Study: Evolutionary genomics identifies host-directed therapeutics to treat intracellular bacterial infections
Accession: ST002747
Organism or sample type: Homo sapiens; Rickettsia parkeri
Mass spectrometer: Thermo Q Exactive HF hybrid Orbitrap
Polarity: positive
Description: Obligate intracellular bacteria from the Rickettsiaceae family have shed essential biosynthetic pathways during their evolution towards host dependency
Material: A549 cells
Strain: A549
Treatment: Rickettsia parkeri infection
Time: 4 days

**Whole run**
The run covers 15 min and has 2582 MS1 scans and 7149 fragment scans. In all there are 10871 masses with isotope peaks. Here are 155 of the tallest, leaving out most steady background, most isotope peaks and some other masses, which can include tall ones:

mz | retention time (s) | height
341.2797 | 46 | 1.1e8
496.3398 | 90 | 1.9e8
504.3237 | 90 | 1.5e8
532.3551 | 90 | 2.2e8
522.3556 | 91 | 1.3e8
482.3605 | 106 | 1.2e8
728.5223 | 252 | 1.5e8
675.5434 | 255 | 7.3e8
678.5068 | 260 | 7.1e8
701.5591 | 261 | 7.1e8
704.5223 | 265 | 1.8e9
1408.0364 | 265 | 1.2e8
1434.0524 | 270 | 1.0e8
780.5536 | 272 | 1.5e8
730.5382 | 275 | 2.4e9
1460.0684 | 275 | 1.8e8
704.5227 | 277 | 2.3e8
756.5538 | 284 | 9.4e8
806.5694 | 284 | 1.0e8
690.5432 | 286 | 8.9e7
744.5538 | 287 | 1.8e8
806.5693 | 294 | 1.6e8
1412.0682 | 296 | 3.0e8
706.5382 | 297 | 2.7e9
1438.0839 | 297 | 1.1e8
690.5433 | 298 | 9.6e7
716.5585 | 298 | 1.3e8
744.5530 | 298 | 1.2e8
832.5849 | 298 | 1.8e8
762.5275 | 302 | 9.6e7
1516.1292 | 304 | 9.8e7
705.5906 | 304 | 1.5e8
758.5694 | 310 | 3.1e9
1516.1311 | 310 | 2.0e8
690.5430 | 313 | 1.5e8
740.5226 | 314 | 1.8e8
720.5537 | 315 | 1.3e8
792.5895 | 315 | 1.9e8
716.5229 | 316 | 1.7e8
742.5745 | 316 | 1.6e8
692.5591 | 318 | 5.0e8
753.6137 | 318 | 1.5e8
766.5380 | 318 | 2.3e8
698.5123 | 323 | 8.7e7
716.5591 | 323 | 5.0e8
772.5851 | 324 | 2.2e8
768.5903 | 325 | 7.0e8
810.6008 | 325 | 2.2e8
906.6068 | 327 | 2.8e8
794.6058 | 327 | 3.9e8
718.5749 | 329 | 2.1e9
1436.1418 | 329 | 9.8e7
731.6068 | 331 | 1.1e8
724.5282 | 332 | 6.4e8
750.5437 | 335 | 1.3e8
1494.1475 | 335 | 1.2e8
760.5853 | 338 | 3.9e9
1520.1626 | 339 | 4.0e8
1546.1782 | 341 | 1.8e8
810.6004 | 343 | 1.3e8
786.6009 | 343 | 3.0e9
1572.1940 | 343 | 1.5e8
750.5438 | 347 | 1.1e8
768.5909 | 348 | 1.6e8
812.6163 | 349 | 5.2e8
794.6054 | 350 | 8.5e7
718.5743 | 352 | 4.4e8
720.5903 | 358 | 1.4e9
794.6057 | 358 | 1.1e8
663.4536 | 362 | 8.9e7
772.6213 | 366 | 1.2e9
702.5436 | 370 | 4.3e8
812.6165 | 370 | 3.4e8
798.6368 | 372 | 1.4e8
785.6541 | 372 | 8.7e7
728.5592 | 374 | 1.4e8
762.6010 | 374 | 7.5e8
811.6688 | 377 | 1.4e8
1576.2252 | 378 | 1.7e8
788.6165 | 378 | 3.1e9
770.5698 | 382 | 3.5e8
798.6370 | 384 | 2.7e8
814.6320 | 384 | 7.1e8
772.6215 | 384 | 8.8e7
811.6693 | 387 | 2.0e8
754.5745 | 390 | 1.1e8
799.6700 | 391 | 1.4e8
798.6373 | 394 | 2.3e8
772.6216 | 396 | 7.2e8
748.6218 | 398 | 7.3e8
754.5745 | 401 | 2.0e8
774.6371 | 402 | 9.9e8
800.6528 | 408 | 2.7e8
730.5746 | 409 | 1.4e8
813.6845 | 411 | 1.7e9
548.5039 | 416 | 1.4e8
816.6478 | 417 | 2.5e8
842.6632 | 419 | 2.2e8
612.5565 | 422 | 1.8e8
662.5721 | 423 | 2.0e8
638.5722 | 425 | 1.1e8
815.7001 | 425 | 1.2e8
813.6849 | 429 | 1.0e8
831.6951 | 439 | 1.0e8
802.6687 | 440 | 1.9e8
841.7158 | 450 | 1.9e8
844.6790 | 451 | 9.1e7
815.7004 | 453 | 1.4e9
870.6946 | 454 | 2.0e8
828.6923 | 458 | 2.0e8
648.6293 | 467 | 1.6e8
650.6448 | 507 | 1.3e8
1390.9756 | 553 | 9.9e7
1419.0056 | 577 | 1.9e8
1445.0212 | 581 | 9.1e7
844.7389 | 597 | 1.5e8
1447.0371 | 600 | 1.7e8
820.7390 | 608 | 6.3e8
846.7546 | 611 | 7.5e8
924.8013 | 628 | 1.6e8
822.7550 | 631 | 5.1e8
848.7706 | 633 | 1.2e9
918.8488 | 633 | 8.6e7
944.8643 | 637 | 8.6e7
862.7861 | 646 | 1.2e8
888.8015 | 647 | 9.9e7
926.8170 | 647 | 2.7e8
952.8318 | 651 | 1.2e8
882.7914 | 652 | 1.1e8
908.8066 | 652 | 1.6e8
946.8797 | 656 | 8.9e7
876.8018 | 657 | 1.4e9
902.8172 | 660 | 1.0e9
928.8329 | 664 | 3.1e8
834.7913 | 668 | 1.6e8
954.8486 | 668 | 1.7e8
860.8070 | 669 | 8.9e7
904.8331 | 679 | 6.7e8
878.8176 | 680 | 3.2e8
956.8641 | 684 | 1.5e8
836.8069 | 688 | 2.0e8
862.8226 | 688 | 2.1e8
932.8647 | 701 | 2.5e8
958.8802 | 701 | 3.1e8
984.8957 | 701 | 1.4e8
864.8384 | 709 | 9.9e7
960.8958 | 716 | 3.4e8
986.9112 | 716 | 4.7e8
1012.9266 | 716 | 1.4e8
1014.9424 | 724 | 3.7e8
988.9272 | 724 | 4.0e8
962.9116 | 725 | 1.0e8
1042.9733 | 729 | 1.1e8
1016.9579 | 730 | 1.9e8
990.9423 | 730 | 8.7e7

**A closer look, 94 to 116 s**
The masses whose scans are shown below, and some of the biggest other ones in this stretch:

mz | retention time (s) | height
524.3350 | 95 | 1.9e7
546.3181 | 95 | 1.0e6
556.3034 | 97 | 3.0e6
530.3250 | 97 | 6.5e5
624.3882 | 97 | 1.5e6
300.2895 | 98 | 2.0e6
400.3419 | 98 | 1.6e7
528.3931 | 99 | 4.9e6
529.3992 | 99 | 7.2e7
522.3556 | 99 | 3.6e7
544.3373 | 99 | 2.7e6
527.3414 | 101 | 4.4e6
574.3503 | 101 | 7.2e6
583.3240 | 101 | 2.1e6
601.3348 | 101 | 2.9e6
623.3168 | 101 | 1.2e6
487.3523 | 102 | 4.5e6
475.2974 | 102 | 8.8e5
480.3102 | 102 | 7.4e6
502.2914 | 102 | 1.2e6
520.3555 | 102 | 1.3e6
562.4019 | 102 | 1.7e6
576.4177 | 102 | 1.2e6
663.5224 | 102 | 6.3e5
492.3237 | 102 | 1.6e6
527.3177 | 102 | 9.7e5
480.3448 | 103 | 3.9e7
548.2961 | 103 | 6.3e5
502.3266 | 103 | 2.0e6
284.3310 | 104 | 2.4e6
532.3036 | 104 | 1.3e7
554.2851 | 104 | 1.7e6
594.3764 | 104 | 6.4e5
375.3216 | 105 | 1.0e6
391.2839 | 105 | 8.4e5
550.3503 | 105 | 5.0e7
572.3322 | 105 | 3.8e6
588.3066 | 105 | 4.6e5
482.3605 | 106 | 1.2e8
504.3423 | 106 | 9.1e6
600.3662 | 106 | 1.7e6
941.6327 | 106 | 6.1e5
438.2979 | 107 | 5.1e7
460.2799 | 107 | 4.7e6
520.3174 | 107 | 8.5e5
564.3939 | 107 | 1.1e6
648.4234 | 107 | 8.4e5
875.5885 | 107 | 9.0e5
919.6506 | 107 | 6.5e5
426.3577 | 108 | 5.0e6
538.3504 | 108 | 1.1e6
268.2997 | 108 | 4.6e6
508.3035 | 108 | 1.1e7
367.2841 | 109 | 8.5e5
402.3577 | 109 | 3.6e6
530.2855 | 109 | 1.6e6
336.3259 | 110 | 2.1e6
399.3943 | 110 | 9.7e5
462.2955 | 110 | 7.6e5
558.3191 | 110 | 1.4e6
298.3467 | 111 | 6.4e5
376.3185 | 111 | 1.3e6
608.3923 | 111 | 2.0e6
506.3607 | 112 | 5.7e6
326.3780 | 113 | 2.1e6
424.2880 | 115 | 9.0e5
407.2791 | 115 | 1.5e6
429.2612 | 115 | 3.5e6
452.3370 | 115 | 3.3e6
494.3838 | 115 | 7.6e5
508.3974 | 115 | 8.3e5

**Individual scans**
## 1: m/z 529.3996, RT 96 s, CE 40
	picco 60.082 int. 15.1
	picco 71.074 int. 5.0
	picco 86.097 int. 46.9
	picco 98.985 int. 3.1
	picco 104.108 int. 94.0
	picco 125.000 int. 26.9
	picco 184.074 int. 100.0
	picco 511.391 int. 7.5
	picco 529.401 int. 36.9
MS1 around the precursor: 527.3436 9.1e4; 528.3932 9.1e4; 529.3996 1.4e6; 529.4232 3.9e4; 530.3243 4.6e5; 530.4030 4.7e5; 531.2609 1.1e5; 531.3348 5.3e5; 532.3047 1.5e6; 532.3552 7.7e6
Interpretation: Small ions: 104.108 C5H14NO+, 86.097 C5H12N+.

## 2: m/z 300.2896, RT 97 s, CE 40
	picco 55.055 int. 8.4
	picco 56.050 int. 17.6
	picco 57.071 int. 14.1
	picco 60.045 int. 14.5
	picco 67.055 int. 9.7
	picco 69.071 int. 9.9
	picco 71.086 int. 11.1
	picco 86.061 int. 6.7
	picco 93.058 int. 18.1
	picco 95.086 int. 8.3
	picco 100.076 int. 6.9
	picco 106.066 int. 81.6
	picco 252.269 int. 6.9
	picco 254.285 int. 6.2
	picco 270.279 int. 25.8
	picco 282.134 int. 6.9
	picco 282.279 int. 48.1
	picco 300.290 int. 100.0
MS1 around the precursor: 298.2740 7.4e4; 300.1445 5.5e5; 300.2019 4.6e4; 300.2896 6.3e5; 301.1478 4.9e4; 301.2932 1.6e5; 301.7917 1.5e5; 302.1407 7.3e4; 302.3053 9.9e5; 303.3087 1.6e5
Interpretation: Fragment formulas: 71.086 C5H11+, 69.071 C5H9+, 67.055 C5H7+, 60.045 C2H6NO+, 57.071 C4H9+, 56.050 C3H6N+. Ion C18H38NO2+, likely [M+H]+ of C18H37NO2; structure open. The spectrum may be mixed.

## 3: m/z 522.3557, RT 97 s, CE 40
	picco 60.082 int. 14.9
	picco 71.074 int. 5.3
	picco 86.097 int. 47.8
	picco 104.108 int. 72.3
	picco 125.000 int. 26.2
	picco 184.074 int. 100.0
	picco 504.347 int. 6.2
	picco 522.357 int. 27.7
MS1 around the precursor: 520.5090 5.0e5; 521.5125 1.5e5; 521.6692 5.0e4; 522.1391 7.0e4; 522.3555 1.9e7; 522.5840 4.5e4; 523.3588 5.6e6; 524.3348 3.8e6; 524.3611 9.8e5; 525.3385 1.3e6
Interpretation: Assigned ions: 184.074 C5H15NO4P+, 104.108 C5H14NO+, 86.097 C5H12N+. lysophosphatidylcholine; LPC 18:1; C26H52NO7P; [M+H]+.

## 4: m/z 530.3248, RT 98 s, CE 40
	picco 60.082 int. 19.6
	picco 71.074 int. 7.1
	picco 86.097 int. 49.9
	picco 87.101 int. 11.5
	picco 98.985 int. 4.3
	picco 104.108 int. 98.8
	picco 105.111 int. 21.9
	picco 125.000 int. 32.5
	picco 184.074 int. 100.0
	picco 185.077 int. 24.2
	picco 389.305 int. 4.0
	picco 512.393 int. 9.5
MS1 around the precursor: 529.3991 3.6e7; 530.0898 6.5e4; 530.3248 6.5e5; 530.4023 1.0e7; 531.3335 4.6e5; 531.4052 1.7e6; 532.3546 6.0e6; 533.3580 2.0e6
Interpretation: Assigned product ions: 184.074 C5H15NO4P+, 104.108 C5H14NO+. Ion C27H49NO7P+, likely [M+H]+ of C27H48NO7P; structure open. Likely class: Glycerophospholipids. The spectrum may be mixed.

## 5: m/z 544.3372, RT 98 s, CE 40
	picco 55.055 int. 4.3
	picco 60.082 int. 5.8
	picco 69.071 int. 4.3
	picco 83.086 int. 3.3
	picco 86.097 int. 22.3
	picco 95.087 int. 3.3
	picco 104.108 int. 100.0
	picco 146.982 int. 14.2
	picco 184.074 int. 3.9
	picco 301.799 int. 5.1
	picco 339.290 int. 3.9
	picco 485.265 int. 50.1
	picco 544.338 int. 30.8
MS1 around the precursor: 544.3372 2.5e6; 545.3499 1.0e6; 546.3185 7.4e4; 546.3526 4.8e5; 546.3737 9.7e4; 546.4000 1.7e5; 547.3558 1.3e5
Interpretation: Comes out with scan 3, and the two masses fit one molecule, C26H52NO7P, as [M+H]+ there and [M+Na]+ here. Assigned product ions: 339.290 C19H40NaO3+, 104.108 C5H14NO+, 86.097 C5H12N+, 83.086 C6H11+. Lipid LPC 18:1 (C26H52NO7P, [M+Na]+), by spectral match. Class: lysophosphatidylcholine.

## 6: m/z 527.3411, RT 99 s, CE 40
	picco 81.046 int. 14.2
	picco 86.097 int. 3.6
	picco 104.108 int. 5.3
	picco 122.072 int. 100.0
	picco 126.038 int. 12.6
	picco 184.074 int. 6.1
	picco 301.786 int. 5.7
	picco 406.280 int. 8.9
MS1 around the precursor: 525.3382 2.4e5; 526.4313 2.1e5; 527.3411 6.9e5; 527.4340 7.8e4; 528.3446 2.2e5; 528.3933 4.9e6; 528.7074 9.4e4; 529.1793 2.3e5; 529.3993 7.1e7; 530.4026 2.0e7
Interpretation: Assigned ions: 406.280 C24H40NO2S+, 126.038 C6H8NS+, 122.072 C6H8N3+, 104.108 C5H14NO+, 81.046 C4H5N2+. Ion C30H47N4O2S+, likely [M]+ of C30H47N4O2S; structure open. Likely class: Diazines.
Chance of each structure for C30H47N4O2S [M]+: CCCCCC=CCC=CCCCCCCCC(=O)OCCc1sc[n+](Cc2cnc(C)nc2N)c1C (in silico), p=0.14; CCCCCC=CCC=CCCCCCCCC(=O)Nc1nc(C)ncc1C[n+]1csc(CCO)c1C (in silico), p=0.05; something else, p=0.81

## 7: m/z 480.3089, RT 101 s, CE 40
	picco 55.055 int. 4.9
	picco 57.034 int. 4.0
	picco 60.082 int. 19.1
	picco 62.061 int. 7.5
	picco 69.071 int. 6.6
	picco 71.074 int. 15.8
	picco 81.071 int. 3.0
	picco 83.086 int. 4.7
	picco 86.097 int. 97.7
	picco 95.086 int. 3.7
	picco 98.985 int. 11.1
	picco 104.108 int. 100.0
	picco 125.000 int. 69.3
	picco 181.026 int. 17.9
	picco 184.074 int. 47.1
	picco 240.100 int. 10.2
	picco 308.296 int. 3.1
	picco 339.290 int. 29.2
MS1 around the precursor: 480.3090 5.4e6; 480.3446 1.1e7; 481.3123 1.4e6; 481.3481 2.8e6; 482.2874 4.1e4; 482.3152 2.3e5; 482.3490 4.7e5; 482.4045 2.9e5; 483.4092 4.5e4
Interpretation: Assigned product ions: 125.000 C2H6O4P+, 104.108 C5H14NO+, 86.097 C5H12N+. The ion is C23H47NO7P+. Likely class: Glycerophospholipids.

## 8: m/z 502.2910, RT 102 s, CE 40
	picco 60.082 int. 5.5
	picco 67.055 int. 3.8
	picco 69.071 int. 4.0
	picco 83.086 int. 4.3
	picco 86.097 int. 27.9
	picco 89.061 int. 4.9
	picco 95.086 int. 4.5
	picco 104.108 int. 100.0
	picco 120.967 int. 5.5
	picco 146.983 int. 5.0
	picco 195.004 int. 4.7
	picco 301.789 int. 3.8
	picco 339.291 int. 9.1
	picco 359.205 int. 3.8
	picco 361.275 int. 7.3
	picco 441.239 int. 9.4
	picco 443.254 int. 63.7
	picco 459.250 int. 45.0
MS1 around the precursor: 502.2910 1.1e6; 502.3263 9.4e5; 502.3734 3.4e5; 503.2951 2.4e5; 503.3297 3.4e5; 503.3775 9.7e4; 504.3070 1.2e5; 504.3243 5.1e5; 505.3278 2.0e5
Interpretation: Assigned ions: 459.250 C21H41NaO7P+, 104.108 C5H14NO+, 86.097 C5H12N+. Probably LPE 18:1, C23H46NO7P, as [M+Na]+. The spectrum may be mixed.

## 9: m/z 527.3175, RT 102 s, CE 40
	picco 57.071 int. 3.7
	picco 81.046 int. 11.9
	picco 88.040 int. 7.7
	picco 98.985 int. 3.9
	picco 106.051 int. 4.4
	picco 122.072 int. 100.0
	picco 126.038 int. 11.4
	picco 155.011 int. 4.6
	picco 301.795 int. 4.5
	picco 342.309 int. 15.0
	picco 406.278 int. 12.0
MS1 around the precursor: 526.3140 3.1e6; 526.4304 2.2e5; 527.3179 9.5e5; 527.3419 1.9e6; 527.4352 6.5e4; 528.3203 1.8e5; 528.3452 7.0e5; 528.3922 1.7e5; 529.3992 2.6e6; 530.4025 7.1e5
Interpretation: The ion is C24H49NO9P+. What was isolated is the M+1 isotope of that ion. The spectrum may be mixed.

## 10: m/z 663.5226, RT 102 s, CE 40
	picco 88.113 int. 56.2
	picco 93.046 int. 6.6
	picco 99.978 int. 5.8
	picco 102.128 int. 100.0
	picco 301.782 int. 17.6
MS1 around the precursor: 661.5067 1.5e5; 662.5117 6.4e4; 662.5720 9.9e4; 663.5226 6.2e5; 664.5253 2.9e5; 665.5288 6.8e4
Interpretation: Small ions: 102.128 C6H16N+, 88.113 C5H14N+.

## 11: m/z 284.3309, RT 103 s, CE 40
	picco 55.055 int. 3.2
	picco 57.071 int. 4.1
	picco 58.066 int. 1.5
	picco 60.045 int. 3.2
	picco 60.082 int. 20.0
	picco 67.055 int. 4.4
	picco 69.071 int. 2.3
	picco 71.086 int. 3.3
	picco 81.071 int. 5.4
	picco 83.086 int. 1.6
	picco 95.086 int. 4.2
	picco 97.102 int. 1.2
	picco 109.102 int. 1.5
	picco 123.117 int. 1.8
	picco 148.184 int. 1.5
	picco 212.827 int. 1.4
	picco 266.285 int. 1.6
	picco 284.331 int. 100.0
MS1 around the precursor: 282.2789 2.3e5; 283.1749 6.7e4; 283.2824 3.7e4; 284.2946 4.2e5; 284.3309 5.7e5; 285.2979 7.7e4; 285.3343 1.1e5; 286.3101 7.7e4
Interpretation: The ion is C19H42N+.

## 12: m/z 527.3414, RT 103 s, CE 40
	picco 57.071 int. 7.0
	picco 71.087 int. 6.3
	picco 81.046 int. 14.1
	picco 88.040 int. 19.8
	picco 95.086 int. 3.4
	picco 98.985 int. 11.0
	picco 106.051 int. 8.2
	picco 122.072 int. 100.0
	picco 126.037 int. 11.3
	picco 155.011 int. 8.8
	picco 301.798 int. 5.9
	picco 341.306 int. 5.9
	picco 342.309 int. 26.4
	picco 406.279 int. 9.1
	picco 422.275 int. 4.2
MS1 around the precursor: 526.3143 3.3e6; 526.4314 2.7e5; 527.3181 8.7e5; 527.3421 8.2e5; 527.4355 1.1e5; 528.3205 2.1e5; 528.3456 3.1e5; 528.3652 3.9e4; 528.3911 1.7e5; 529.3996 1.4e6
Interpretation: Fragment formulas: 122.072 C6H8N3+, 88.040 C3H6NO2+, 81.046 C4H5N2+. Tentative composition C30H47N4O2S+. Likely class: Diazines. The spectrum may be mixed.
Chance of each structure for C30H47N4O2S [M]+: CCCCCC=CCC=CCCCCCCCC(=O)OCCc1sc[n+](Cc2cnc(C)nc2N)c1C (in silico), p=0.12; something else, p=0.88

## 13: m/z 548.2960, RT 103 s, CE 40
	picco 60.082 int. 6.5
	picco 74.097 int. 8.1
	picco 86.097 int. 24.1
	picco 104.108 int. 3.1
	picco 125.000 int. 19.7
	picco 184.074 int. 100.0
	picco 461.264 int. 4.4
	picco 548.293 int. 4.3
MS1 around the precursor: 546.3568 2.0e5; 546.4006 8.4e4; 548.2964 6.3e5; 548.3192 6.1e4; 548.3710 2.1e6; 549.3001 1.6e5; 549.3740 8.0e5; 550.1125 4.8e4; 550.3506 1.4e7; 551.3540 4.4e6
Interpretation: Tentative composition C24H48NNaO9P+. Another ion of the same compound would help confirm this. The spectrum may be mixed.

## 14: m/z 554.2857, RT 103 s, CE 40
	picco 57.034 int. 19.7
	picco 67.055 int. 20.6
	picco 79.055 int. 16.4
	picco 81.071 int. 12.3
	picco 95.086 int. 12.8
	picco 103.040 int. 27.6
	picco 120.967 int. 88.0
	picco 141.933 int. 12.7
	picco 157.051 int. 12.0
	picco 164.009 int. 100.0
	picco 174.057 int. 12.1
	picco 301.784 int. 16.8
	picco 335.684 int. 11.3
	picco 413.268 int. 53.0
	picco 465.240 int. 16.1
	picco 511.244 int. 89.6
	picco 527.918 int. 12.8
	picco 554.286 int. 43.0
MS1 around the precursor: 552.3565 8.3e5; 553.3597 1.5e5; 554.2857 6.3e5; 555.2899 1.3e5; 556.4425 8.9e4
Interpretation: Mass differences fit C2H8NO4P to 413.268. Fragments: 465.240 C23H39NaO6P+, 164.009 C2H8NNaO4P+, 103.040 C4H7O3+, 79.055 C6H7+, 67.055 C5H7+, 57.034 C3H5O+. Ion C26H46NNaO8P+, likely [M+Na]+ of C26H46NO8P; structure open.

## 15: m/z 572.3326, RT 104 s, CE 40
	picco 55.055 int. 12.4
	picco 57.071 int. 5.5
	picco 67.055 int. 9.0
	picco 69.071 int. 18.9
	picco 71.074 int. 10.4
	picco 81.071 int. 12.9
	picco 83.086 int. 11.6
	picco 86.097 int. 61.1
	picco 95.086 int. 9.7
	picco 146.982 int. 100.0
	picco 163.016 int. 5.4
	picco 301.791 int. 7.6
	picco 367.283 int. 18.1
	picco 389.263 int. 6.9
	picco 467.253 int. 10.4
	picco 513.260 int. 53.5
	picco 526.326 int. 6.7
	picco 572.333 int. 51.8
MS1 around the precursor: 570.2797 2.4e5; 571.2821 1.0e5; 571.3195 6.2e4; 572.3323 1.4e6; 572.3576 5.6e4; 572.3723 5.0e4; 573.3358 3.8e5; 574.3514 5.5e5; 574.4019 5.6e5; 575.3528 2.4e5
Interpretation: Assigned product ions: 513.260 C24H43NaO8P+, 146.982 C2H5NaO4P+, 86.097 C5H12N+. Lipid PC 19:1 (C27H52NO8P, [M+Na]+); chains and positions are not fixed.

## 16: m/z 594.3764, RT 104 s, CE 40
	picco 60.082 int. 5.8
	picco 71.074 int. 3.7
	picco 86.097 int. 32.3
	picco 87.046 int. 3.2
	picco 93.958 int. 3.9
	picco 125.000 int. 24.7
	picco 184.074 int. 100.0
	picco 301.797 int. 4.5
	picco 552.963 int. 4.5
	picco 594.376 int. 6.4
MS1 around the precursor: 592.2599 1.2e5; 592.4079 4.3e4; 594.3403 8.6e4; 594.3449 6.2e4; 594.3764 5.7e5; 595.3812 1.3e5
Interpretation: Assigned ions: 184.074 C5H15NO4P+, 125.000 C2H6O4P+, 86.097 C5H12N+, 60.082 C3H10N+. Probably PC 21:1;O, C29H57NO9P, as [M]+.

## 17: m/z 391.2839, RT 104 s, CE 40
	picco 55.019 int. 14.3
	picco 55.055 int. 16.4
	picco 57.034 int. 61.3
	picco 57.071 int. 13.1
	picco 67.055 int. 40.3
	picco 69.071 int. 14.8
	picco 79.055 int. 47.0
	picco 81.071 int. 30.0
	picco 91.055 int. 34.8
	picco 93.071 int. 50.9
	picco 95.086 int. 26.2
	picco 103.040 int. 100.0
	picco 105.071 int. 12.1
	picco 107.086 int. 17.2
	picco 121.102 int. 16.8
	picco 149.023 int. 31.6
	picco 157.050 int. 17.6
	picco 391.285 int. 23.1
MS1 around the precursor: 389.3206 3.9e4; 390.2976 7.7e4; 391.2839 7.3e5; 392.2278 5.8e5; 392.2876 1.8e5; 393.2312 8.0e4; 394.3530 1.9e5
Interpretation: Fragments: 103.040 C4H7O3+, 93.071 C7H9+, 57.034 C3H5O+. The ion is C24H39O4+.

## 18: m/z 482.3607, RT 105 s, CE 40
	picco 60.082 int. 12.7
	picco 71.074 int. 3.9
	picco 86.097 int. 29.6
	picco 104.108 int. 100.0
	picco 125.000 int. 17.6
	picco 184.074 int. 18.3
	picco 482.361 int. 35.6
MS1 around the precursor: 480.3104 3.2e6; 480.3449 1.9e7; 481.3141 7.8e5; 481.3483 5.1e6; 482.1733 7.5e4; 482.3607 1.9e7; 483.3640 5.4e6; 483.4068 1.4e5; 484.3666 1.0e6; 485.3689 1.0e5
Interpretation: Characteristic ions: 104.108 choline. [M+H]+ of LPC O-16:0, C24H52NO6P; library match, given at the level the spectrum supports. (ether lysophosphatidylcholine)

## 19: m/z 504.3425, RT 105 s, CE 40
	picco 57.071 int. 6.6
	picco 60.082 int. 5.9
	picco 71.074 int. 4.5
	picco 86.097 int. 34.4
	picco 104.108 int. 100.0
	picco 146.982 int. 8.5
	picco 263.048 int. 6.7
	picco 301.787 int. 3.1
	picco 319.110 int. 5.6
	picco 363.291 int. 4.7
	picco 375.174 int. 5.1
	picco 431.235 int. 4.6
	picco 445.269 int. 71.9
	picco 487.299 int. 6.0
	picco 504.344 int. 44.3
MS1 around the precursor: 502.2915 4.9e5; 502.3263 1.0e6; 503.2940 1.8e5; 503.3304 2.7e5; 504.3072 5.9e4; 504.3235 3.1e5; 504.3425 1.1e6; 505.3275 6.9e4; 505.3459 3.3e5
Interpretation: Appears at about the same time as scan 18, and the two masses fit one molecule, C24H52NO6P, as [M+H]+ there and [M+Na]+ here. Assigned product ions: 104.108 C5H14NO+, 86.097 C5H12N+. A weak lead: LPC O-16:0, C24H52NO6P, [M+Na]+.

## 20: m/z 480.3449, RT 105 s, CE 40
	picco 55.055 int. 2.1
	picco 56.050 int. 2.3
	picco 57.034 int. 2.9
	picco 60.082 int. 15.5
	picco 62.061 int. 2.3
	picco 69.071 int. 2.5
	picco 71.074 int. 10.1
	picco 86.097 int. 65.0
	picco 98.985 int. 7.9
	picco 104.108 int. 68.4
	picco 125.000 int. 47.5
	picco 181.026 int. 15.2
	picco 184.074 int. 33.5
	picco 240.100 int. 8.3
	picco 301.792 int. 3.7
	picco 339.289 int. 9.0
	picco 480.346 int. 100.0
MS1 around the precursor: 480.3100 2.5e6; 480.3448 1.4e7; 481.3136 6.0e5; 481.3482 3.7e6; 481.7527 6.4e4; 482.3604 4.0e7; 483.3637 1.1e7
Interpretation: Fragments: 184.074 C5H15NO4P+, 181.026 C5H10O5P+, 125.000 C2H6O4P+, 104.108 C5H14NO+, 86.097 C5H12N+, 60.082 C3H10N+. Ion C24H51NO6P+, likely [M+H]+ of C24H50NO6P; structure open. Likely class: Glycerophospholipids.

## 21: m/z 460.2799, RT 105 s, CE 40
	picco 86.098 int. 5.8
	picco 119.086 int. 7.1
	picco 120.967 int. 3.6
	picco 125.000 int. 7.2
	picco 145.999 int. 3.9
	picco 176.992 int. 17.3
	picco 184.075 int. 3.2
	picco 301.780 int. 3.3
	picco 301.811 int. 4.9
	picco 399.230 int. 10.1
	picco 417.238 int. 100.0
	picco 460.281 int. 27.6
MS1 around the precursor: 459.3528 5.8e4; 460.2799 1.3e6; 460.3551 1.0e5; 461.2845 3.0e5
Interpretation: Fragment formulas: 399.230 C19H37NaO5P+, 119.086 C9H11+, 86.098 C5H12N+. The ion is C21H44NNaO6P+.

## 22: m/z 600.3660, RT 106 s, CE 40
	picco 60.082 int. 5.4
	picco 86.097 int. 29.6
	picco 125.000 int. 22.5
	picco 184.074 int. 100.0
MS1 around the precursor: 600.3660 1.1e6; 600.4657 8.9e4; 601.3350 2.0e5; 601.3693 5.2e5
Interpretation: Assigned ions: 184.074 C5H15NO4P+, 125.000 C2H6O4P+, 86.097 C5H12N+, 60.082 C3H10N+. Tentative composition C31H55NO8P+.

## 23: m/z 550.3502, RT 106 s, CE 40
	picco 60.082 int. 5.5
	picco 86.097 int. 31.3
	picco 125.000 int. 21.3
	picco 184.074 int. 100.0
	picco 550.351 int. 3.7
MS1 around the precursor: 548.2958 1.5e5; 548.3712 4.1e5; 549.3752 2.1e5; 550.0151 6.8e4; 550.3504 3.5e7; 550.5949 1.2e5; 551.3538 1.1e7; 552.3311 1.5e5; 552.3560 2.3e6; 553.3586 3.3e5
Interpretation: Appears at about the same time as scan 15, and the two masses fit one molecule, C27H52NO8P, as [M+Na]+ there and [M+H]+ here. The ion is then C27H53NO8P+.

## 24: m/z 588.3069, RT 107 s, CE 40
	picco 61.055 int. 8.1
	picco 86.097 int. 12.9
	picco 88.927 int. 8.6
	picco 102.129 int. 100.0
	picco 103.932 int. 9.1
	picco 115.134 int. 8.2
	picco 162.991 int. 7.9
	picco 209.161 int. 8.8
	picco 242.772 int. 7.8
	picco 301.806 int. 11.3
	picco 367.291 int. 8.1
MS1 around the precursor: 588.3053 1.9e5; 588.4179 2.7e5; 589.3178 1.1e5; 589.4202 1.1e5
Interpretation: Comes out with scan 15, and the two masses fit one molecule, C27H52NO8P, as [M+Na]+ there and [M+K]+ here. So this ion is probably C27H52KNO8P+.

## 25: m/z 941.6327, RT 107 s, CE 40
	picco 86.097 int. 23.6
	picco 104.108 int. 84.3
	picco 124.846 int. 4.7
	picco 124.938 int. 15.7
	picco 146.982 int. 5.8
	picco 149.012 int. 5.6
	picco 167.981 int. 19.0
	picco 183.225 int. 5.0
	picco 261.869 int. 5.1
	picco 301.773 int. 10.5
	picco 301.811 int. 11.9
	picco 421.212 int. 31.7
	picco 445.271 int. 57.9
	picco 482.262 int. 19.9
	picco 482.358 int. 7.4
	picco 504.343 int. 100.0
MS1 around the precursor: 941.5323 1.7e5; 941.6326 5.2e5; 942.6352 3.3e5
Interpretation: Small ions: 104.108 C5H14NO+, 86.097 C5H12N+.

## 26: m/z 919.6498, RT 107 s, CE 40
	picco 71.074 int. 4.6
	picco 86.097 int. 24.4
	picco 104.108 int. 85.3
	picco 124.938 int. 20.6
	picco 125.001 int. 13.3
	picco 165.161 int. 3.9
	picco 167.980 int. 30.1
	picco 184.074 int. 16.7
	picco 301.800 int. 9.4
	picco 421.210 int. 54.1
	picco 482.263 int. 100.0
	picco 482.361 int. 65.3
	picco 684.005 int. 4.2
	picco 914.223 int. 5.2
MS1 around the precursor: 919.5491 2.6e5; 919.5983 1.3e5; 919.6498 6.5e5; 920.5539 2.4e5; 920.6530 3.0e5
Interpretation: Small ions: 104.108 C5H14NO+, 86.097 C5H12N+.

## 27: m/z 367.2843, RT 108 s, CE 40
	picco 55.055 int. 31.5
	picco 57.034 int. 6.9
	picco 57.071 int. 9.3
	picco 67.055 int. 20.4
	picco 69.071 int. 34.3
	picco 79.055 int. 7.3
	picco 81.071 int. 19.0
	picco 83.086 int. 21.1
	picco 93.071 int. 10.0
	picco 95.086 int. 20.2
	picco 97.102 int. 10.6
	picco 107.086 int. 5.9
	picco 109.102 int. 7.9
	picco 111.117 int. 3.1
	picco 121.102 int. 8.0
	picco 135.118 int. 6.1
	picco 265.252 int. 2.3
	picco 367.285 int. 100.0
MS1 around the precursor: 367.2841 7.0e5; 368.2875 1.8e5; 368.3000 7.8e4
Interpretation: Assigned ions: 83.086 C6H11+, 69.071 C5H9+, 55.055 C4H7+. The ion is C22H39O4+.

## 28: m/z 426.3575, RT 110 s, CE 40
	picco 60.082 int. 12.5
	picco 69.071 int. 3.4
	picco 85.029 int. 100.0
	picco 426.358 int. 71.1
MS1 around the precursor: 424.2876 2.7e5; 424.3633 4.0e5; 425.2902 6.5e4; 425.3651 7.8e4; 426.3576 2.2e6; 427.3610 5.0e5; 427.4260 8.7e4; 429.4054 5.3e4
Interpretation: The ion is C25H48NO4+. Likely class: Fatty Acyls.

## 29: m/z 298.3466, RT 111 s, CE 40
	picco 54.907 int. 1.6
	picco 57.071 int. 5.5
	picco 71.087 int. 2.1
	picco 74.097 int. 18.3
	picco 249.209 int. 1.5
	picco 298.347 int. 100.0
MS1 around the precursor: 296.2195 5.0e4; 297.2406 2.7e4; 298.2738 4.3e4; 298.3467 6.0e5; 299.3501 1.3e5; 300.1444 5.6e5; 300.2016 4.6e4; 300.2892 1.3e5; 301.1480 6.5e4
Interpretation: Peaks explained: 74.097 C4H12N+, 71.087 C5H11+, 57.071 C4H9+. The ion is C20H44N+. Likely class: Organonitrogen compounds.

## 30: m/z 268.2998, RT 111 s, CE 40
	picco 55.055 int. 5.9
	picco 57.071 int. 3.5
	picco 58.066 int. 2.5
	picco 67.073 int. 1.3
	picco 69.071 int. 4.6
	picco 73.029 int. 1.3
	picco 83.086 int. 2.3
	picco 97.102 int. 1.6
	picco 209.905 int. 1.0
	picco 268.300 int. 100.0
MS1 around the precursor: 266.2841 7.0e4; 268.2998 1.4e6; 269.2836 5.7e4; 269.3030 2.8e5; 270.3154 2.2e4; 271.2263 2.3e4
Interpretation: Fragments: 97.102 C7H13+, 83.086 C6H11+, 69.071 C5H9+, 58.066 C3H8N+, 57.071 C4H9+, 55.055 C4H7+. The ion is C18H38N+. Likely class: Organonitrogen compounds.
Chance of each structure for C18H37N [M+H]+: N,N-dimethylhexadec-4-en-1-amine, CCCCCCCCCCCC=CCCCN(C)C, p=0.13; something else, p=0.87

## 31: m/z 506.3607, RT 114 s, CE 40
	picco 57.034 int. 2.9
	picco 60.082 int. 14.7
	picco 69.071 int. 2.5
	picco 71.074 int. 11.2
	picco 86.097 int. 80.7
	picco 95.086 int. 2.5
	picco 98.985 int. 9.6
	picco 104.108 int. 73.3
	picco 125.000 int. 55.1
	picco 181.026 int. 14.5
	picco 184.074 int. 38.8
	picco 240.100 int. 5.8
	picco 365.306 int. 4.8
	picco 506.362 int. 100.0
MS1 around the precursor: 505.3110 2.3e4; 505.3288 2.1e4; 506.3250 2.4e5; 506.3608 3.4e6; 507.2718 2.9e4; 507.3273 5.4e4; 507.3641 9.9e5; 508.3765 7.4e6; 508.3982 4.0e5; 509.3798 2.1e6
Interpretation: Ion C26H53NO6P+, likely [M+H]+ of C26H52NO6P; structure open. Likely class: Glycerophospholipids.

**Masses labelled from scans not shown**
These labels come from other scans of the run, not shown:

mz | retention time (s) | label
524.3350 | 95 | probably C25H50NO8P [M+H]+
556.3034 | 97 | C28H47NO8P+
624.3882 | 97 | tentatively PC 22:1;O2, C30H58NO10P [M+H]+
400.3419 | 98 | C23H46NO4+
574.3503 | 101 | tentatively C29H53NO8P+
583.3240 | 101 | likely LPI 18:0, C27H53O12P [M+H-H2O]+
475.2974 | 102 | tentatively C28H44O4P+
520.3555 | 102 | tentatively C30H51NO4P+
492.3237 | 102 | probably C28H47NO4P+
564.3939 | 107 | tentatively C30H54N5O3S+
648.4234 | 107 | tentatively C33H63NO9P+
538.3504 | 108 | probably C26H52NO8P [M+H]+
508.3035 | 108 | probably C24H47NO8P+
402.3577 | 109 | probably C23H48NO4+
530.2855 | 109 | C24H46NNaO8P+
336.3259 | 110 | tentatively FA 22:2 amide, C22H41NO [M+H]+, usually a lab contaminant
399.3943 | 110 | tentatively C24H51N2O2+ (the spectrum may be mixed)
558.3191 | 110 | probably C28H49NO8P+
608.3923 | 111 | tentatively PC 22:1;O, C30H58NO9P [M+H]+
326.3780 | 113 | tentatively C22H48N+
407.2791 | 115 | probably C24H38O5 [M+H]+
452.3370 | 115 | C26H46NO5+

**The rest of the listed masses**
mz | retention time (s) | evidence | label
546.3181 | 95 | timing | probably [M+Na]+ of the molecule that gives 524.3350 (C25H50NO8P)
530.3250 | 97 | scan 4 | probably C27H48NO7P [M+H]+ (the spectrum may be mixed)
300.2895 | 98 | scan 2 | probably C18H37NO2 [M+H]+ (the spectrum may be mixed)
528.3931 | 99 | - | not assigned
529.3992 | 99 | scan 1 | not assigned
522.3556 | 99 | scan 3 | LPC 18:1, C26H52NO7P [M+H]+
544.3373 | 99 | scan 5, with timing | probably [M+Na]+ of the molecule that gives 522.3556 (LPC 18:1)
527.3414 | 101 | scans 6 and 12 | probably C30H47N4O2S [M]+
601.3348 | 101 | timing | probably [M+H]+ of the molecule that gives 583.3240 (likely LPI 18:0)
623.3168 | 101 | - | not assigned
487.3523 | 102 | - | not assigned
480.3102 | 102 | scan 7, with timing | probably [M+H]+ of the molecule that gives 502.2914 (likely LPE 18:1)
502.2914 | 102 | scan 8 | likely LPE 18:1, C23H46NO7P [M+Na]+ (the spectrum may be mixed)
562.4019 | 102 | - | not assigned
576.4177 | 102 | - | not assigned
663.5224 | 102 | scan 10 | not assigned
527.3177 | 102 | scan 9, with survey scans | probably an isotope peak of 526.3140
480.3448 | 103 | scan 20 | probably C24H50NO6P [M+H]+
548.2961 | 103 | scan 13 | tentatively C24H48NNaO9P+ (the spectrum may be mixed)
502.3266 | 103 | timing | probably [M+Na]+ of the molecule that gives 480.3448 (C24H50NO6P)
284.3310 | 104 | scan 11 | C19H42N+
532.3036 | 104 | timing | probably [M+H]+ of the molecule that gives 554.2851 (C26H46NO8P)
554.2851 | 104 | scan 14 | probably C26H46NO8P [M+Na]+
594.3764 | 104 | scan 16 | likely PC 21:1;O, C29H57NO9P [M]+
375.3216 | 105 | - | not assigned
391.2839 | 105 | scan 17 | C24H39O4+
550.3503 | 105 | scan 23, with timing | probably [M+H]+ of the molecule that gives 572.3322 (PC 19:1)
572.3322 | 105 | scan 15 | PC 19:1, C27H52NO8P [M+Na]+
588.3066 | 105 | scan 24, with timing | probably [M+K]+ of the molecule that gives 572.3322 (PC 19:1)
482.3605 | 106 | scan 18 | putatively LPC O-16:0, C24H52NO6P [M+H]+
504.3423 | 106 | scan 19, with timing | probably [M+Na]+ of the molecule that gives 482.3605 (putatively LPC O-16:0)
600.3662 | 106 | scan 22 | tentatively C31H55NO8P+
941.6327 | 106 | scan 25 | not assigned
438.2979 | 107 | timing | probably [M+H]+ of the molecule that gives 460.2799 (C21H44NO6P)
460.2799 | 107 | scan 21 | probably C21H44NNaO6P+, which with 438.2979 and 875.5885 fits [M+Na]+ of C21H44NO6P
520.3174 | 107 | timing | probably [M+K]+ of the molecule that gives 482.3605 (putatively LPC O-16:0)
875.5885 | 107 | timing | probably [2M+H]+ of the molecule that gives 460.2799 (C21H44NO6P)
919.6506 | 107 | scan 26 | not assigned
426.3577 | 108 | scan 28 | C25H48NO4+
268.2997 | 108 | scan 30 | C18H38N+
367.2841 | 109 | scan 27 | C22H39O4+
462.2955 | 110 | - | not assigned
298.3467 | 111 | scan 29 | C20H44N+
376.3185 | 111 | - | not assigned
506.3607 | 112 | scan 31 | probably C26H52NO6P [M+H]+
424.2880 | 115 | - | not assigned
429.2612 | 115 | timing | probably [M+Na]+ of the molecule that gives 407.2791 (C24H38O5)
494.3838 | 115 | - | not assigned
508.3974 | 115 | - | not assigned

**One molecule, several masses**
- At 95 s, 2 masses probably come from one molecule, C25H50NO8P: 524.3350 [M+H]+ and 546.3181 [M+Na]+.
- At 99 s, 2 masses probably come from one molecule, LPC 18:1 (C26H52NO7P): 522.3556 [M+H]+ and 544.3373 [M+Na]+.
- At 101 s, 2 masses probably come from one molecule, likely LPI 18:0 (C27H53O12P): 583.3240 [M+H-H2O]+ and 601.3348 [M+H]+.
- At 102 s, 2 masses probably come from one molecule, likely LPE 18:1 (C23H46NO7P): 502.2914 [M+Na]+ and 480.3102 [M+H]+.
- At 103 s, 2 masses probably come from one molecule, C24H50NO6P: 480.3448 [M+H]+ and 502.3266 [M+Na]+.
- At 104 s, 2 masses probably come from one molecule, C26H46NO8P: 554.2851 [M+Na]+ and 532.3036 [M+H]+.
- At 105 s, 3 masses probably come from one molecule, PC 19:1 (C27H52NO8P): 572.3322 [M+Na]+, 550.3503 [M+H]+ and 588.3066 [M+K]+.
- At 106 s, 3 masses probably come from one molecule, putatively LPC O-16:0 (C24H52NO6P): 482.3605 [M+H]+, 504.3423 [M+Na]+ and 520.3174 [M+K]+.
- At 107 s, 3 masses probably come from one molecule, C21H44NO6P: 460.2799 [M+Na]+, 438.2979 [M+H]+ and 875.5885 [2M+H]+.
- At 115 s, 2 masses probably come from one molecule, C24H38O5: 407.2791 [M+H]+ and 429.2612 [M+Na]+.